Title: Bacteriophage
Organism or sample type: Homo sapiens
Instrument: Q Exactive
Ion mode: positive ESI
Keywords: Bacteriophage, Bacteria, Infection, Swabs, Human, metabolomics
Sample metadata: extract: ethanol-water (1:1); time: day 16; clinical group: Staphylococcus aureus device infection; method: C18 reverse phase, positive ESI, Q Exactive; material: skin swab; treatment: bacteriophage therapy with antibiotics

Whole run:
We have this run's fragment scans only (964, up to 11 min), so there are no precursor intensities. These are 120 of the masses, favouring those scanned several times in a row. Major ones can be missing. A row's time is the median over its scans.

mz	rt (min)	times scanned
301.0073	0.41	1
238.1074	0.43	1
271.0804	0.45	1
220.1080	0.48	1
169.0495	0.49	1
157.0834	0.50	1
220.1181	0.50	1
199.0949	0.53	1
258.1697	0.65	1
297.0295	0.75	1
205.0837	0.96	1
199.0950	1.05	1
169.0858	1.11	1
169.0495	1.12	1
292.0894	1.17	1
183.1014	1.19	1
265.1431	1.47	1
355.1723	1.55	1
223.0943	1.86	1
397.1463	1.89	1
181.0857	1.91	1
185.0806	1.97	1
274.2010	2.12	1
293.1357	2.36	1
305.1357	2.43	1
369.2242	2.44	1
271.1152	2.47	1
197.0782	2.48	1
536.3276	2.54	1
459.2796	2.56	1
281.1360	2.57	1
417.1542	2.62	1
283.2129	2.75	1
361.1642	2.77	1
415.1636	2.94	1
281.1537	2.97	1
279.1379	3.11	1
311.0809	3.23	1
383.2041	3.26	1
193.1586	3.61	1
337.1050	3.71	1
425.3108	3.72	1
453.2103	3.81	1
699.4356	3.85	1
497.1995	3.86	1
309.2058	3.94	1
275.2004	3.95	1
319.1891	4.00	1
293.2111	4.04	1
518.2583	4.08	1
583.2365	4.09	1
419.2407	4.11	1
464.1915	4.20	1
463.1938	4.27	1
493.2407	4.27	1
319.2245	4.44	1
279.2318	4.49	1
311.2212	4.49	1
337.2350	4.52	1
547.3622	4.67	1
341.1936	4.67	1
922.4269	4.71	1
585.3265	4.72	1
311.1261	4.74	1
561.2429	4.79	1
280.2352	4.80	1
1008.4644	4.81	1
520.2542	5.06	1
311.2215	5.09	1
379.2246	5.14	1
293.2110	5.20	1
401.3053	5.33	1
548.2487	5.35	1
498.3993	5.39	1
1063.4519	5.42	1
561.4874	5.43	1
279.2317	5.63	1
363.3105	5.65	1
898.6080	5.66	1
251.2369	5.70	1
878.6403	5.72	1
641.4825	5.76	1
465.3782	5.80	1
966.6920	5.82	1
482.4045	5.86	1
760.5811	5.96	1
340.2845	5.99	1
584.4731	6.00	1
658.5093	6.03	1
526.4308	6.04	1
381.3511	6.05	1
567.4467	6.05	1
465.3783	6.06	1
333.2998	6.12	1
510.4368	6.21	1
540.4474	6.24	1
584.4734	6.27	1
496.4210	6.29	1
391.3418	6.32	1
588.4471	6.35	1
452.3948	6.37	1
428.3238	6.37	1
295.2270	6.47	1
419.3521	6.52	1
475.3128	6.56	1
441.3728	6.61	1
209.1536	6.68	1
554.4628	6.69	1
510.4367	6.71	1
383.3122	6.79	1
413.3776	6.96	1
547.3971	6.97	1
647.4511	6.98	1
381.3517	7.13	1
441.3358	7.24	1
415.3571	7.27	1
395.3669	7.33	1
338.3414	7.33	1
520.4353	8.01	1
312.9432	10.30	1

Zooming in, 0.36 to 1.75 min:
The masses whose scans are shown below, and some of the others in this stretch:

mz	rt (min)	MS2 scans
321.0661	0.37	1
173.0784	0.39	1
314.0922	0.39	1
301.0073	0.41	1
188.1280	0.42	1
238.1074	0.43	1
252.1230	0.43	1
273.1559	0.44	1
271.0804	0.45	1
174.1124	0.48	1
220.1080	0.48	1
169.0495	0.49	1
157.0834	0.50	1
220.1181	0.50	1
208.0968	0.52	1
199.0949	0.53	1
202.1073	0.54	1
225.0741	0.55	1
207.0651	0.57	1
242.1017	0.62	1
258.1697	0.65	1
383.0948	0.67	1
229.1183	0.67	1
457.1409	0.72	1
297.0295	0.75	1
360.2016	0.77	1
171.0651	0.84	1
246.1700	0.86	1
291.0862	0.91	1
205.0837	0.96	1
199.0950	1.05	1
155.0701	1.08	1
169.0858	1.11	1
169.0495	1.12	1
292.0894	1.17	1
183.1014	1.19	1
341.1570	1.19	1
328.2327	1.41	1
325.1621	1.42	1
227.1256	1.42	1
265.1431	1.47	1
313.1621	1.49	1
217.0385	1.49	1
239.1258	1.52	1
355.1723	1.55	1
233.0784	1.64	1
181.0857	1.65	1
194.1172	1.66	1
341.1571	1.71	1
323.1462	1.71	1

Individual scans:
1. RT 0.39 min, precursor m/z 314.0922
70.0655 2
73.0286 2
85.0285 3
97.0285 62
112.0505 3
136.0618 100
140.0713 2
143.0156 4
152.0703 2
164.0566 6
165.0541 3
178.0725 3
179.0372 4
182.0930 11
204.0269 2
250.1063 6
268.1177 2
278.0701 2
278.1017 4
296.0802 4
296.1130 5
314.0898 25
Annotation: [M+H]+ of C11H15N5O4S. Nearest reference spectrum 5'-Deoxy-5'-(methylsulfinyl)adenosine, CS(=O)CC1OC(n2cnc3c(N)ncnc32)C(O)C1O; the fit is partial, so an isomer is as likely. (Nucleosides, nucleotides, and analogues / 5'-deoxyribonucleosides).
Peak formulas, by exact mass: m/z 70.0655 C4H8N+ | m/z 97.0285 C5H5O2+ | m/z 136.0618 C5H6N5+ | m/z 143.0156 C6H7O2S+ | m/z 152.0703 C8H10NO2+ | m/z 164.0566 C6H6N5O+ | m/z 178.0725 C7H8N5O+ | m/z 314.0898 C11H16N5O4S+ (precursor)

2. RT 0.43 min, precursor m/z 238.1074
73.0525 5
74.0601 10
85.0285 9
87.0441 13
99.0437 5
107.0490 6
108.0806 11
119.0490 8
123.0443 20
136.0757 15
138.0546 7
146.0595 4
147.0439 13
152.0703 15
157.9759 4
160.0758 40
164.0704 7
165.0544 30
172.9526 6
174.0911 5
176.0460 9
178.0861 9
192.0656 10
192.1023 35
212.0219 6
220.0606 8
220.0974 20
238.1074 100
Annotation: C12H16NO4+; most likely C12H15NO4 as [M+H]+. No structure assigned. Estimated probability 0.76. Class: Carboxylic acids and derivatives.
Ranked candidates: 3-(4-hydroxyphenyl)-2-(2-oxopropylamino)propanoic acid, CC(=O)CNC(Cc1ccc(O)cc1)C(=O)O as [M+H]+ 0.24 | O=C(O)C(Cc1ccc(O)cc1)NCC(O)CO as [M+H-H2O]+ 0.03 | none of these 0.73
Peak formulas, by exact mass: m/z 74.0601 C3H8NO+ | m/z 85.0285 C4H5O2+ | m/z 87.0441 C4H7O2+ | m/z 99.0437 C5H7O2+ | m/z 107.0490 C7H7O+ | m/z 108.0806 C7H10N+ | m/z 119.0490 C8H7O+ | m/z 123.0443 C7H7O2+ | m/z 136.0757 C8H10NO+ | m/z 138.0546 C7H8NO2+ | m/z 146.0595 C9H8NO+ loss of C3H8O3 | m/z 147.0439 C9H7O2+ loss of C3H9NO2 | m/z 152.0703 C8H10NO2+ loss of C4H6O2 | m/z 160.0758 C10H10NO+ loss of C2H6O3 | m/z 164.0704 C9H10NO2+ loss of C3H6O2 | m/z 165.0544 C9H9O3+ loss of C3H7NO | m/z 174.0911 C11H12NO+ loss of CH2O2 + H2O | m/z 176.0460 C10H8O3+• | m/z 178.0861 C10H12NO2+ loss of C2H4O2 | m/z 192.0656 C10H10NO3+ loss of C2H6O | m/z 192.1023 C11H14NO2+ loss of CH2O2 | m/z 220.0974 C12H14NO3+ loss of H2O | m/z 238.1074 C12H16NO4+ (precursor)

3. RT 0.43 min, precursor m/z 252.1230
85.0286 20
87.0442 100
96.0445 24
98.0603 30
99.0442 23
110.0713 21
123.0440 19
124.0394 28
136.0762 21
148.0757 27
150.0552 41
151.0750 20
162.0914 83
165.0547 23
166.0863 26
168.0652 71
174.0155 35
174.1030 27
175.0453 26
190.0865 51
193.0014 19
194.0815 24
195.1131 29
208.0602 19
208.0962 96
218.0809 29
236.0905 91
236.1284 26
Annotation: Ion formula C13H18NO4+; adduct and structure open. Estimated probability 0.99.
Peak formulas, by exact mass: m/z 85.0286 C4H5O2+ | m/z 87.0442 C4H7O2+ | m/z 96.0445 C5H6NO+ | m/z 98.0603 C5H8NO+ | m/z 99.0442 C5H7O2+ | m/z 123.0440 C7H7O2+ | m/z 124.0394 C6H6NO2+ | m/z 136.0762 C8H10NO+ | m/z 148.0757 C9H10NO+ | m/z 150.0552 C8H8NO2+ | m/z 151.0750 C9H11O2+ | m/z 162.0914 C10H12NO+ loss of C3H6O3 | m/z 165.0547 C9H9O3+ loss of C4H9NO | m/z 166.0863 C9H12NO2+ loss of C4H6O2 | m/z 168.0652 C8H10NO3+ loss of C5H8O | m/z 174.1030 C12H14O+• | m/z 190.0865 C11H12NO2+ loss of C2H6O2 | m/z 194.0815 C10H12NO3+ loss of C3H6O | m/z 208.0602 C10H10NO4+ loss of C3H8 | m/z 208.0962 C11H14NO3+ loss of C2H4O | m/z 218.0809 C12H12NO3+

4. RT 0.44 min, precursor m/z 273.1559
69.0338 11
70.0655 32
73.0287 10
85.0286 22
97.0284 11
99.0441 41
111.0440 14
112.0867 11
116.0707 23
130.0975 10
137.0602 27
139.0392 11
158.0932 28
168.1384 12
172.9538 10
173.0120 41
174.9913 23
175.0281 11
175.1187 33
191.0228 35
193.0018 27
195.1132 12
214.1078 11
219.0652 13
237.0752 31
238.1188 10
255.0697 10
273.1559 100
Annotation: C11H21N4O4+; most likely C11H20N4O4 as [M+H]+. No structure assigned. Estimated probability 0.96. Class: Carboxylic acids and derivatives.
Peak formulas, by exact mass: m/z 69.0338 C4H5O+ | m/z 70.0655 C4H8N+ | m/z 73.0287 C3H5O2+ | m/z 85.0286 C4H5O2+ | m/z 97.0284 C5H5O2+ | m/z 99.0441 C5H7O2+ | m/z 111.0440 C6H7O2+ | m/z 112.0867 C5H10N3+ | m/z 116.0707 C5H10NO2+ | m/z 130.0975 C5H12N3O+ | m/z 137.0602 C8H9O2+ | m/z 139.0392 C7H7O3+ | m/z 158.0932 C6H12N3O2+ | m/z 168.1384 C10H18NO+ | m/z 175.1187 C6H15N4O2+ loss of C5H6O2 | m/z 195.1132 C10H15N2O2+ loss of CH6N2O2 | m/z 214.1078 C10H16NO4+ loss of CH5N3 | m/z 238.1188 C11H16N3O3+ loss of H2O + NH3 | m/z 273.1559 C11H21N4O4+ (precursor)

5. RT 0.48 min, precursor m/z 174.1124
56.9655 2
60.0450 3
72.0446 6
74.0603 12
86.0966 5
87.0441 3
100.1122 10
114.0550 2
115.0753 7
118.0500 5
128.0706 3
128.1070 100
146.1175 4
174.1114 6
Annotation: C8H16NO3+; most likely C8H15NO3 as [M+H]+. No structure assigned. Estimated probability 0.70. Class: Carboxylic acids and derivatives.
Ranked candidates for C8H15NO3 [M+H]+: CC(C)CC(NCC=O)C(=O)O (in silico) 0.14 | none of these 0.86
Peak formulas, by exact mass: m/z 72.0446 C3H6NO+ | m/z 74.0603 C3H8NO+ | m/z 86.0966 C5H12N+ loss of C3H4O3 | m/z 100.1122 C6H14N+ loss of C2H2O3 | m/z 115.0753 C6H11O2+ loss of C2H5NO | m/z 118.0500 C4H8NO3+ loss of C4H8 | m/z 128.1070 C7H14NO+ loss of CH2O2 | m/z 174.1114 C8H16NO3+ (precursor)

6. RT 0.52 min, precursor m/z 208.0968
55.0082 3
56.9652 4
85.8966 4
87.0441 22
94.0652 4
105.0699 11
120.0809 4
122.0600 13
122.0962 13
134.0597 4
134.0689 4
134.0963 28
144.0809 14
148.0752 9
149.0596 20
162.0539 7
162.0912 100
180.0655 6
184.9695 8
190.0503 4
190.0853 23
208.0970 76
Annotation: C11H14NO3+; most likely C11H13NO3 as [M+H]+. No structure assigned. Estimated probability 0.95. Class: Carboxylic acids and derivatives.
Peak formulas, by exact mass: m/z 87.0441 C4H7O2+ | m/z 94.0652 C6H8N+ | m/z 105.0699 C8H9+ | m/z 120.0809 C8H10N+ loss of C3H4O3 | m/z 122.0600 C7H8NO+ loss of C4H6O2 | m/z 122.0962 C8H12N+ loss of C3H2O3 | m/z 134.0597 C8H8NO+ loss of C3H6O2 | m/z 134.0963 C9H12N+ loss of C2H2O3 | m/z 144.0809 C10H10N+ loss of CH2O2 + H2O | m/z 148.0752 C9H10NO+ loss of C2H4O2 | m/z 149.0596 C9H9O2+ loss of C2H5NO | m/z 162.0912 C10H12NO+ loss of CH2O2 | m/z 180.0655 C9H10NO3+ loss of C2H4 | m/z 190.0853 C11H12NO2+ loss of H2O | m/z 208.0970 C11H14NO3+ (precursor)

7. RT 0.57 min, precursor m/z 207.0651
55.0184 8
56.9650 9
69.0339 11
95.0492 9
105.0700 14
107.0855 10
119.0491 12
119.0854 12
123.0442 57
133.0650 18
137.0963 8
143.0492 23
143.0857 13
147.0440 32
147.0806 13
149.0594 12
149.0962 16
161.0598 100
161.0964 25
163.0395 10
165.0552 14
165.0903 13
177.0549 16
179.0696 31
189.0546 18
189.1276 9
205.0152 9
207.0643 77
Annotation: Ion formula C11H11O4+; adduct and structure open. Estimated probability 1.00.
Peak formulas, by exact mass: m/z 55.0184 C3H3O+ | m/z 69.0339 C4H5O+ | m/z 95.0492 C6H7O+ | m/z 105.0700 C8H9+ | m/z 107.0855 C8H11+ loss of C3O4 | m/z 119.0491 C8H7O+ loss of C3H4O3 | m/z 119.0854 C9H11+ loss of C2O4 | m/z 123.0442 C7H7O2+ loss of C4H4O2 | m/z 133.0650 C9H9O+ loss of C2H2O3 | m/z 143.0492 C10H7O+ loss of CH2O2 + H2O | m/z 147.0440 C9H7O2+ loss of C2H4O2 | m/z 149.0594 C9H9O2+ loss of C2H2O2 | m/z 161.0598 C10H9O2+ loss of CH2O2 | m/z 163.0395 C9H7O3+ loss of C2H4O | m/z 165.0552 C9H9O3+ loss of C2H2O | m/z 177.0549 C10H9O3+ loss of CH2O | m/z 179.0696 C10H11O3+ loss of CO | m/z 189.0546 C11H9O3+ loss of H2O | m/z 207.0643 C11H11O4+ (precursor)

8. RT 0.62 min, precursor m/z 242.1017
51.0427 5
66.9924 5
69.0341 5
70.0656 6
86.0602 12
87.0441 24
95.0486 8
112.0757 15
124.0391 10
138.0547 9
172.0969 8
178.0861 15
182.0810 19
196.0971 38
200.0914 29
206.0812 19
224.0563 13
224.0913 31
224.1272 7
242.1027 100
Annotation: Best ion formula, uncertain: C11H16NO5+. This ion alone may not settle the call. Estimated probability 0.84.
Peak formulas, by exact mass: m/z 69.0341 C4H5O+ | m/z 70.0656 C4H8N+ | m/z 86.0602 C4H8NO+ | m/z 87.0441 C4H7O2+ | m/z 95.0486 C6H7O+ | m/z 112.0757 C6H10NO+ | m/z 124.0391 C6H6NO2+ | m/z 138.0547 C7H8NO2+ | m/z 172.0969 C8H14NO3+ loss of C3H2O2 | m/z 178.0861 C10H12NO2+ loss of CH2O2 + H2O | m/z 182.0810 C9H12NO3+ loss of C2H4O2 | m/z 196.0971 C10H14NO3+ loss of CH2O2 | m/z 200.0914 C9H14NO4+ loss of C2H2O | m/z 206.0812 C11H12NO3+ loss of 2 H2O | m/z 224.0913 C11H14NO4+ loss of H2O | m/z 242.1027 C11H16NO5+ (precursor)

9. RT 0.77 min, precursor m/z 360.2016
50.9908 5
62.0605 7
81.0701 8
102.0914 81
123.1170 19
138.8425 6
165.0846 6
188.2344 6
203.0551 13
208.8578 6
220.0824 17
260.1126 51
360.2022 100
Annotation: Formula candidates: C17H30NO7+ 0.82. Assuming C17H30NO7+: assigned ions: 260.1126 C11H18NO6+, 220.0824 C8H14NO6+, 203.0551 C8H11O6+, 123.1170 C9H15+, 81.0701 C6H9+.

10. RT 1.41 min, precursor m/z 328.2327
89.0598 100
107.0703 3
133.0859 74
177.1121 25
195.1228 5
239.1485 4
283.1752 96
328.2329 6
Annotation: Tentatively CCOCCOCCOCCOCCOCCOCCO (C14H30O7, [M+NH4]+). Estimated probability 0.63. Class: Organooxygen compounds.
Ranked candidates for C14H30O7 [M+NH4]+: CCOCCOCCOCCOCCOCCOCCO 0.63 | none of these 0.37
Peak formulas, by exact mass: m/z 89.0598 C4H9O2+ | m/z 133.0859 C6H13O3+ | m/z 177.1121 C8H17O4+ | m/z 195.1228 C8H19O5+ | m/z 239.1485 C10H23O6+ loss of C4H11NO | m/z 283.1752 C12H27O7+ loss of C2H7N | m/z 328.2329 C14H34NO7+ (precursor)

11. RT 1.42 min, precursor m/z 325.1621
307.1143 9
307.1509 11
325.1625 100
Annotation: C15H26NaO6+; most likely C15H26O6 as [M+Na]+. No structure assigned. A better scan would help confirm this. Estimated probability 0.90.
Peak formulas, by exact mass: m/z 307.1509 C15H24NaO5+ loss of H2O | m/z 325.1625 C15H26NaO6+ (precursor)

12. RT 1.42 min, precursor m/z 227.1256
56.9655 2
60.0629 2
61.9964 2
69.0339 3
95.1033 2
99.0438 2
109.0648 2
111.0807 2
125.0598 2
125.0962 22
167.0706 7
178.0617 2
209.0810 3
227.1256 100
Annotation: Fragments with one fitting formula: 167.0706 C9H11O3+, 99.0438 C5H7O2+.

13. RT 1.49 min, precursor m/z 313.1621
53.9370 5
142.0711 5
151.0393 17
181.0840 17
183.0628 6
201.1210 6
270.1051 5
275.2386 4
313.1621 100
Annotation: Best ion formula, uncertain: C14H26NaO6+. Estimated probability 0.68.
Peak formulas, by exact mass: m/z 151.0393 C8H7O3+ | m/z 181.0840 C8H14NaO3+ | m/z 183.0628 C7H12NaO4+ | m/z 313.1621 C14H26NaO6+ (precursor)

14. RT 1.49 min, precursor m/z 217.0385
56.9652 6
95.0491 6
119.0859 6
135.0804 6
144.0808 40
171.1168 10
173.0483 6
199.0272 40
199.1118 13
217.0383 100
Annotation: Precursor loses H2O to 199.0272, CO2 to 173.0483. Fragments with one fitting formula: 95.0491 C6H7O+.

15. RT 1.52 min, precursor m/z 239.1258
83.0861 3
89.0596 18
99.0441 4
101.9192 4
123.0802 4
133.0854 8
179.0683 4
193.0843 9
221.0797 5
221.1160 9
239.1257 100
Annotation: Best ion formula, uncertain: C11H20NaO4+. Estimated probability 0.57.
Peak formulas, by exact mass: m/z 83.0861 C6H11+ | m/z 89.0596 C4H9O2+ | m/z 99.0441 C5H7O2+ | m/z 123.0802 C8H11O+ | m/z 133.0854 C6H13O3+ | m/z 179.0683 C8H12NaO3+ loss of C3H8O | m/z 193.0843 C9H14NaO3+ loss of C2H6O | m/z 239.1257 C11H20NaO4+ (precursor)

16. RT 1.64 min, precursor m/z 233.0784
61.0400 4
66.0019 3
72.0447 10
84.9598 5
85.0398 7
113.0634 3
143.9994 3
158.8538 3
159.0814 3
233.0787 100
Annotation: Likely inorganic or metal-containing ion. A better scan would help confirm this. Estimated probability 0.78.

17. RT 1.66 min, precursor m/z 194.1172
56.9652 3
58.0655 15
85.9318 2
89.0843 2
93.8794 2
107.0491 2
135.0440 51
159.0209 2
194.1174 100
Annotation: C11H16NO2+; most likely C11H16NO2 as [M]+. No structure assigned. Estimated probability 0.87.
Ranked candidates for C11H16NO2 [M]+: (4-carboxyphenyl)methyl-trimethylazanium, C[N+](C)(C)Cc1ccc(C(=O)O)cc1 0.51 | (3-carboxyphenyl)methyl-trimethylazanium, C[N+](C)(C)Cc1cccc(C(=O)O)c1 0.06 | none of these 0.43
Peak formulas, by exact mass: m/z 58.0655 C3H8N+ | m/z 107.0491 C7H7O+ loss of C4H9NO | m/z 135.0440 C8H7O2+ loss of C3H9N | m/z 194.1174 C11H16NO2+ (precursor)

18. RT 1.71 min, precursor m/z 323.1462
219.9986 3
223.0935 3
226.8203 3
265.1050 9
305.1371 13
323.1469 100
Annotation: C15H24NaO6+; most likely C15H24O6 as [M+Na]+. No structure assigned.

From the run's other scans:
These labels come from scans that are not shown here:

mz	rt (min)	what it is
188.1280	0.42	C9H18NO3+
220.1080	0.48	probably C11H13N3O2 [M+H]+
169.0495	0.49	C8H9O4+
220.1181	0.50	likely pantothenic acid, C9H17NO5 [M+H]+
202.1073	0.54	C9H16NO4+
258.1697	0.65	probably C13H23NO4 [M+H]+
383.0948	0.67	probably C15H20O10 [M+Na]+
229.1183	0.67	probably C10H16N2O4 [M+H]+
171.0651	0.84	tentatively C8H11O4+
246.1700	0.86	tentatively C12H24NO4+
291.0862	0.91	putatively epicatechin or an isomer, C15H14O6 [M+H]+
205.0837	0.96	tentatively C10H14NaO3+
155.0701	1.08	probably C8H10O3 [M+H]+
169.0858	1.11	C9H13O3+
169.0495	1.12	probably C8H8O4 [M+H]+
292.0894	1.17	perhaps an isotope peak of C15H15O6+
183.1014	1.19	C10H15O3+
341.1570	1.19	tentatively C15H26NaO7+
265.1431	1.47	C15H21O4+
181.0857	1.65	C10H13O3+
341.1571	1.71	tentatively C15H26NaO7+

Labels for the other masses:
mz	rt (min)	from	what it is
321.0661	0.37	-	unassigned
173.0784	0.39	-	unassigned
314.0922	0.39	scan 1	tentatively 5'-Deoxy-5'-(methylsulfinyl)adenosine or an isomer, C11H15N5O4S [M+H]+
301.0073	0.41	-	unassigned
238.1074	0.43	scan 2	probably C12H15NO4 [M+H]+
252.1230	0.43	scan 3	C13H18NO4+
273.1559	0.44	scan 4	probably C11H20N4O4 [M+H]+
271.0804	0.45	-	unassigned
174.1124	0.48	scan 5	probably C8H15NO3 [M+H]+
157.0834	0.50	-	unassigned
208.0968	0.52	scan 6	probably C11H13NO3 [M+H]+
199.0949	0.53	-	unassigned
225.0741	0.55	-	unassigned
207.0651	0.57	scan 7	C11H11O4+
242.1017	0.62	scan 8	tentatively C11H16NO5+
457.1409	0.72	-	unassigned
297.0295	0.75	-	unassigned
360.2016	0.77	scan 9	unassigned
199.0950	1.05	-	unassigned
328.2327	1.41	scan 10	tentatively CCOCCOCCOCCOCCOCCOCCO, C14H30O7 [M+NH4]+, usually a lab contaminant
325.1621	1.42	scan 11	probably C15H26O6 [M+Na]+
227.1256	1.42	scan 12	unassigned
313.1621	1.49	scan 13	tentatively C14H26NaO6+
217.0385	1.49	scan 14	unassigned
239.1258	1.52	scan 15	tentatively C11H20NaO4+
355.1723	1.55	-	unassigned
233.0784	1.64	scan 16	probably an inorganic or metal-containing ion
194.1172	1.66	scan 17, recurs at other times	probably C11H16NO2 [M]+ (perhaps background, or a peak's tail)
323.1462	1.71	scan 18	probably C15H24O6 [M+Na]+